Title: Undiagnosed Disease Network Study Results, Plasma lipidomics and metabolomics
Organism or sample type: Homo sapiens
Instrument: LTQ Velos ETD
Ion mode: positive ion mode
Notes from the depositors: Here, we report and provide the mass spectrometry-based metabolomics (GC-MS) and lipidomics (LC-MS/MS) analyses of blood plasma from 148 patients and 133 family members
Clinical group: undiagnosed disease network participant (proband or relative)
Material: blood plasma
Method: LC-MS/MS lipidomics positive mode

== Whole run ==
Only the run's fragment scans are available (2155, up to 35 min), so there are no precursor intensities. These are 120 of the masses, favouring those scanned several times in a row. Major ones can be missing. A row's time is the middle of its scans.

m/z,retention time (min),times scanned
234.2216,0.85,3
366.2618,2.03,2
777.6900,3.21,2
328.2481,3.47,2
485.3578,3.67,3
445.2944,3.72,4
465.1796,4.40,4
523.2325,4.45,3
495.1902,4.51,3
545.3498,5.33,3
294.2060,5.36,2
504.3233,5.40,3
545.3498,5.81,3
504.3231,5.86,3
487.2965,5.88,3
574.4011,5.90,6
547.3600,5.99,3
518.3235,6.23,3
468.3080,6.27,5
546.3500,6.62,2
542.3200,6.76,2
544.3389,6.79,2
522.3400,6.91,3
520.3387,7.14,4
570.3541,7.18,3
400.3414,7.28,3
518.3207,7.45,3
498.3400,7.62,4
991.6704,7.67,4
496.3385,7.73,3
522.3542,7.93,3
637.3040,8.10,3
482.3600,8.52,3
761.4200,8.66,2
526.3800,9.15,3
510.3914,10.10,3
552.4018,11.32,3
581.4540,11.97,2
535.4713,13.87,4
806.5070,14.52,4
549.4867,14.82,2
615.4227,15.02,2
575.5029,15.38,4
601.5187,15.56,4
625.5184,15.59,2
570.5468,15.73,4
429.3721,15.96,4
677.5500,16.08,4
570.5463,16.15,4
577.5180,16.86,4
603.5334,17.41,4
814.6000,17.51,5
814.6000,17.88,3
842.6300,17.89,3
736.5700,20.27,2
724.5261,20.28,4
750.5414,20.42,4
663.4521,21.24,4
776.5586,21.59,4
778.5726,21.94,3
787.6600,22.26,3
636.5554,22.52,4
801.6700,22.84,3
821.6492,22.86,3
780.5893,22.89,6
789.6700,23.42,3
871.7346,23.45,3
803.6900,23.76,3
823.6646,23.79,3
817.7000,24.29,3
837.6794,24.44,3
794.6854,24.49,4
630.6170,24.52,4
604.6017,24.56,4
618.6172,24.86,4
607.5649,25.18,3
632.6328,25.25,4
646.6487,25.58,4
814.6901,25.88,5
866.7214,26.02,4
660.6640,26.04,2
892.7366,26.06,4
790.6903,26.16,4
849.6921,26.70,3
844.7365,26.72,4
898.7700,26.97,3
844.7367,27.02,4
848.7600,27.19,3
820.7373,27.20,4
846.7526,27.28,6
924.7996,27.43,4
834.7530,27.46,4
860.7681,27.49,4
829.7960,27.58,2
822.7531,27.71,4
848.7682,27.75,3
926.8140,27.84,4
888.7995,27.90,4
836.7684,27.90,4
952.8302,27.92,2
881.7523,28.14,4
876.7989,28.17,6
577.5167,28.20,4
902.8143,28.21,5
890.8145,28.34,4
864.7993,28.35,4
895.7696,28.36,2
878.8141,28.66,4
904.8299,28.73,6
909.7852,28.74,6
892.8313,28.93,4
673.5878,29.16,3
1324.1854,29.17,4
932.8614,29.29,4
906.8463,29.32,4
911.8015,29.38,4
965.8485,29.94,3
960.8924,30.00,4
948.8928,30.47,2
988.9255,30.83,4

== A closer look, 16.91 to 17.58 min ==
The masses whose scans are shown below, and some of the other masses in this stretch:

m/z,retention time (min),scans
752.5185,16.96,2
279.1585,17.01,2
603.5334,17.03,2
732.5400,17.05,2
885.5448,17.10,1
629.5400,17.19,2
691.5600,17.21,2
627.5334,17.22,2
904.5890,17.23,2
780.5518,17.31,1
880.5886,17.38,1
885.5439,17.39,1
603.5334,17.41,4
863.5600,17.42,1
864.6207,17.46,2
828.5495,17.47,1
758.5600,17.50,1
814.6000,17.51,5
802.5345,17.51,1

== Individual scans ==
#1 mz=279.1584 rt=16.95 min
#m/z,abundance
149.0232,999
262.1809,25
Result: Ion C16H23O4+, likely [M+H]+ of C16H22O4; structure open. Confidence 0.79. Likely class: Benzene and substituted derivatives.
Structure candidates for C16H22O4 [M+H]+, most likely first: Dibutyl phthalate, CCCCOC(=O)c1ccccc1C(=O)OCCCC: 0.27; Diisobutyl phthalate, CC(C)COC(=O)c1ccccc1C(=O)OCC(C)C: 0.07; Octyl hydrogen phthalate, CCCCCCCCOC(=O)c1ccccc1C(=O)O: 0.07; not listed: 0.59
Annotated peaks: 149.0232 C8H5O3+

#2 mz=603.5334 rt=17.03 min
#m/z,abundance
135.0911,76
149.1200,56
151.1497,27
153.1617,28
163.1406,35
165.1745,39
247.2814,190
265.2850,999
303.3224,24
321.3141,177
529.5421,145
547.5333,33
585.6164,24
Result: Best ion formula, uncertain: C39H71O4+. Some main peaks are unassigned, so the spectrum may be mixed.

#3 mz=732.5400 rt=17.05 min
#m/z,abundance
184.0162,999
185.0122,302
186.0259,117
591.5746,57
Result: Best ion formula, uncertain: C40H77NO8P+. What was isolated is the M+2 isotope of that ion. Confidence 0.54.

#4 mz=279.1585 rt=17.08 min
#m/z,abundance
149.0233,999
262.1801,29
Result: Ion C16H23O4+, likely [M+H]+ of C16H22O4; structure open. Confidence 0.78. Likely class: Benzene and substituted derivatives.
Structure candidates for C16H22O4 [M+H]+, most likely first: Dibutyl phthalate, CCCCOC(=O)c1ccccc1C(=O)OCCCC: 0.29; Diisobutyl phthalate, CC(C)COC(=O)c1ccccc1C(=O)OCC(C)C: 0.09; Octyl hydrogen phthalate, CCCCCCCCOC(=O)c1ccccc1C(=O)O: 0.06; not listed: 0.56
Annotated peaks: 149.0233 C8H5O3+

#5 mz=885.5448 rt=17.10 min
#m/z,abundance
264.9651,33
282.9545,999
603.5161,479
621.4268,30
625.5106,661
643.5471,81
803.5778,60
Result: Best ion formula, uncertain: C45H83NaO13P+. A better scan would help confirm this.

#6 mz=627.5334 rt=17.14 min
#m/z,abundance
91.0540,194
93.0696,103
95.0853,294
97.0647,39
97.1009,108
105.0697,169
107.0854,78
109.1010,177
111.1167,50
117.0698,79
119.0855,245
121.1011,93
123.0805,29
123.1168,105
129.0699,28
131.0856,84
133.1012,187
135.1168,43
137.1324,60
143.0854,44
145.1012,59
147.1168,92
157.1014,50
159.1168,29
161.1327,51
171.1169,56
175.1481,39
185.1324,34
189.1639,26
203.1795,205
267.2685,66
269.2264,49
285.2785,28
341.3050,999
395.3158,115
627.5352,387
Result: Best ion formula, uncertain: C41H71O4+.
Annotated peaks: 627.5352 C41H71O4+ precursor; 395.3158 C24H43O4+; 341.3050 C21H41O3+; 269.2264 C20H29+; 267.2685 C18H35O+; 203.1795 C15H23+; 171.1169 C13H15+; 161.1327 C12H17+; 157.1014 C12H13+; 147.1168 C11H15+; 145.1012 C11H13+; 143.0854 C11H11+; 137.1324 C10H17+; 135.1168 C10H15+; 133.1012 C10H13+; 131.0856 C10H11+; 123.1168 C9H15+; 121.1011 C9H13+; 119.0855 C9H11+; 117.0698 C9H9+; 111.1167 C8H15+; 109.1010 C8H13+; 107.0854 C8H11+; 105.0697 C8H9+; 97.1009 C7H13+; 95.0853 C7H11+; 93.0696 C7H9+; 91.0540 C7H7+

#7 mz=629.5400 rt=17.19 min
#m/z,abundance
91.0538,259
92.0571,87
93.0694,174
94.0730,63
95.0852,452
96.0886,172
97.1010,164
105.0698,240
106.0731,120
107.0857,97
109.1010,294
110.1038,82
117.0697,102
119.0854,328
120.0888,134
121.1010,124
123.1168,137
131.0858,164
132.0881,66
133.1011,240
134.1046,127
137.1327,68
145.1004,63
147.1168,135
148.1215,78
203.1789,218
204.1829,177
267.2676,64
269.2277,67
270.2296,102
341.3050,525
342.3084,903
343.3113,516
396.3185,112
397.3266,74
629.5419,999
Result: Best ion formula, uncertain: C41H71O4+. What was isolated is the M+2 isotope of that ion. Confidence 0.81.

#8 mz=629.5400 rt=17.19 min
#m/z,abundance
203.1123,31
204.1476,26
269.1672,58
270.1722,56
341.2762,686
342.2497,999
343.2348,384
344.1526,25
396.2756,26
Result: Best ion formula, uncertain: C41H71O4+. What was isolated is the M+2 isotope of that ion.

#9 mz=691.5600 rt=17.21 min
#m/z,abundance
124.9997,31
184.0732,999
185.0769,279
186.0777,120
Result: Reads as inorganic or metal-containing ion. A better scan would help confirm this. Confidence 0.61.

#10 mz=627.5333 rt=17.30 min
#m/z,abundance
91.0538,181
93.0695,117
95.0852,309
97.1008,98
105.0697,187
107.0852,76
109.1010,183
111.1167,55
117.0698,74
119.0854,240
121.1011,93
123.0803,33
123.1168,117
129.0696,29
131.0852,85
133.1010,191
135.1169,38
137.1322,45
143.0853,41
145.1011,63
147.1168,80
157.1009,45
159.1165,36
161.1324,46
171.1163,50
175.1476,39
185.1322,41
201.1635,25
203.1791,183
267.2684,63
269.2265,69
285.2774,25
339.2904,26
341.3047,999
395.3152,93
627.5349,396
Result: Best ion formula, uncertain: C41H71O4+.
Annotated peaks: 627.5349 C41H71O4+ precursor; 395.3152 C24H43O4+; 341.3047 C21H41O3+; 269.2265 C20H29+; 267.2684 C18H35O+; 203.1791 C15H23+; 185.1322 C14H17+; 171.1163 C13H15+; 161.1324 C12H17+; 157.1009 C12H13+; 147.1168 C11H15+; 145.1011 C11H13+; 143.0853 C11H11+; 137.1322 C10H17+; 133.1010 C10H13+; 131.0852 C10H11+; 123.1168 C9H15+; 121.1011 C9H13+; 119.0854 C9H11+; 117.0698 C9H9+; 111.1167 C8H15+; 109.1010 C8H13+; 107.0852 C8H11+; 105.0697 C8H9+; 97.1008 C7H13+; 95.0852 C7H11+; 93.0695 C7H9+; 91.0538 C7H7+

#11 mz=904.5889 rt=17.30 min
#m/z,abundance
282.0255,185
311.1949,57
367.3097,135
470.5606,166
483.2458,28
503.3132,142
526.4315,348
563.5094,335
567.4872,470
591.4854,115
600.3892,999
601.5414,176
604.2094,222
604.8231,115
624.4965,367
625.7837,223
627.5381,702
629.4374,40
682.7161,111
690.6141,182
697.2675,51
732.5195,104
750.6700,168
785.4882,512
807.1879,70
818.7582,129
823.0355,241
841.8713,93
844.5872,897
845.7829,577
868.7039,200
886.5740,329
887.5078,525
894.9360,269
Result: Best ion formula, uncertain: C47H87NO13P+.

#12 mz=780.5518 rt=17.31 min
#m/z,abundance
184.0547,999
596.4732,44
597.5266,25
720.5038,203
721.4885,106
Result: The ion is C44H79NO8P+. A better scan would help confirm this. Some main peaks are unassigned, so the spectrum may be mixed.

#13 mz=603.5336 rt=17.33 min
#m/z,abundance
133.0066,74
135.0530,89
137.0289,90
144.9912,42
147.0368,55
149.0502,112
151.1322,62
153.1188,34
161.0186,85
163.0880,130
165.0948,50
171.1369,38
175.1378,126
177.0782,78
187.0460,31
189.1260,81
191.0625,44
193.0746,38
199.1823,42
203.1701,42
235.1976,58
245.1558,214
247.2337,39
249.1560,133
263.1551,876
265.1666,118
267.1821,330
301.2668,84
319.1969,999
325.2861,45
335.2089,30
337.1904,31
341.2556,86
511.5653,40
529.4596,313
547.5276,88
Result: Best ion formula, uncertain: C39H71O4+. A better scan would help confirm this.

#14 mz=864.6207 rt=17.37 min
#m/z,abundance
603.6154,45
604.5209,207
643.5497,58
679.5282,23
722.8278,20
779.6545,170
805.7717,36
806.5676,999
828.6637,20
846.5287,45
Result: Best ion formula, uncertain: C46H90NO11S+. A better scan would help confirm this. Some main peaks are unassigned, so the spectrum may be mixed.

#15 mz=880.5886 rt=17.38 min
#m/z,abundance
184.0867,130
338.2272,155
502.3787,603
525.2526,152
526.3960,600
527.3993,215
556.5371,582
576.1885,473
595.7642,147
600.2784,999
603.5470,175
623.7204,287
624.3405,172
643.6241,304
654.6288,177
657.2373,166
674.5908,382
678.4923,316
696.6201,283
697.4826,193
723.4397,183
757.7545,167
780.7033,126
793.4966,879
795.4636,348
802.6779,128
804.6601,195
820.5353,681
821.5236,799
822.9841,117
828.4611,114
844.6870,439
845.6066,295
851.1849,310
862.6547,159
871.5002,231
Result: Best ion formula, uncertain: C45H87NO13P+. A better scan would help confirm this.

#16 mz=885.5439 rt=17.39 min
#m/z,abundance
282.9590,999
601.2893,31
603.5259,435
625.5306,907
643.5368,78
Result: Best ion formula, uncertain: C45H83NaO13P+. A better scan would help confirm this. Confidence 0.70.

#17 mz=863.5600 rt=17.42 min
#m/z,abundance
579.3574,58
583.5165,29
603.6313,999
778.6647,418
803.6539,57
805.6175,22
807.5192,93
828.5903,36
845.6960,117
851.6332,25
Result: Best ion formula, uncertain: C45H84O13P+. A better scan would help confirm this. Some main peaks are unassigned, so the spectrum may be mixed.

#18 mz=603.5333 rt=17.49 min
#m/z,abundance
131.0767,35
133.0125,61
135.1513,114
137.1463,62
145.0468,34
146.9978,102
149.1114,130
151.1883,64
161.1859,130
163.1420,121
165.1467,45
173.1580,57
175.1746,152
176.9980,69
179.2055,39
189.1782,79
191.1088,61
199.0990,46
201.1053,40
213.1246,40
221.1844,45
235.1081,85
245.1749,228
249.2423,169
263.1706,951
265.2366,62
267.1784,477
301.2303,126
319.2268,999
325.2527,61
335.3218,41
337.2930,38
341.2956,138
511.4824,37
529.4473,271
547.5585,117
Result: The ion is C39H71O4+. A better scan would help confirm this.

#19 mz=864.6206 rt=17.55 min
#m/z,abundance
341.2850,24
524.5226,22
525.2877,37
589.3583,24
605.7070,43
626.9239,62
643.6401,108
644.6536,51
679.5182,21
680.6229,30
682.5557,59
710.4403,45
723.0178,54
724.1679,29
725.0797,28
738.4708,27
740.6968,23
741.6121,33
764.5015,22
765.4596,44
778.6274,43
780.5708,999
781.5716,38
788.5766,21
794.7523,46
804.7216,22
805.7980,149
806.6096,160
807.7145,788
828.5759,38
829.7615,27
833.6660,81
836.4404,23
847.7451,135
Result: Best ion formula, uncertain: C46H90NO11S+. A better scan would help confirm this.

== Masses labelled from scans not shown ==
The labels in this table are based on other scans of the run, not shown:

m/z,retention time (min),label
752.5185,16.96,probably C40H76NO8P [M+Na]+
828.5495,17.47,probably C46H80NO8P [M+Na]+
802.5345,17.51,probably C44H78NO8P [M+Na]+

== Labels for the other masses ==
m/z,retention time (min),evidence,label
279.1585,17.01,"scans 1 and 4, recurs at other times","probably C16H22O4 [M+H]+ (perhaps background, or a peak's tail)"
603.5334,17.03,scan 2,tentatively C39H71O4+ (the spectrum may be mixed)
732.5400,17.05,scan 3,perhaps an isotope peak of C40H77NO8P+
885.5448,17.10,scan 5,tentatively C45H83NaO13P+
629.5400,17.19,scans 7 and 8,perhaps an isotope peak of C41H71O4+
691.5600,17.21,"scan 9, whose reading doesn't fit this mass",not assigned
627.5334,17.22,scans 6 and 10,tentatively C41H71O4+
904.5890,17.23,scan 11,tentatively C47H87NO13P+
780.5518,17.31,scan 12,probably C44H79NO8P+ (the spectrum may be mixed)
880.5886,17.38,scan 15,tentatively C45H87NO13P+
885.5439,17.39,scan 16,tentatively C45H83NaO13P+
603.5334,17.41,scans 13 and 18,tentatively C39H71O4+
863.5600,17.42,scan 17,tentatively C45H84O13P+ (the spectrum may be mixed)
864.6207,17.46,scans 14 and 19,tentatively C46H90NO11S+ (the spectrum may be mixed)
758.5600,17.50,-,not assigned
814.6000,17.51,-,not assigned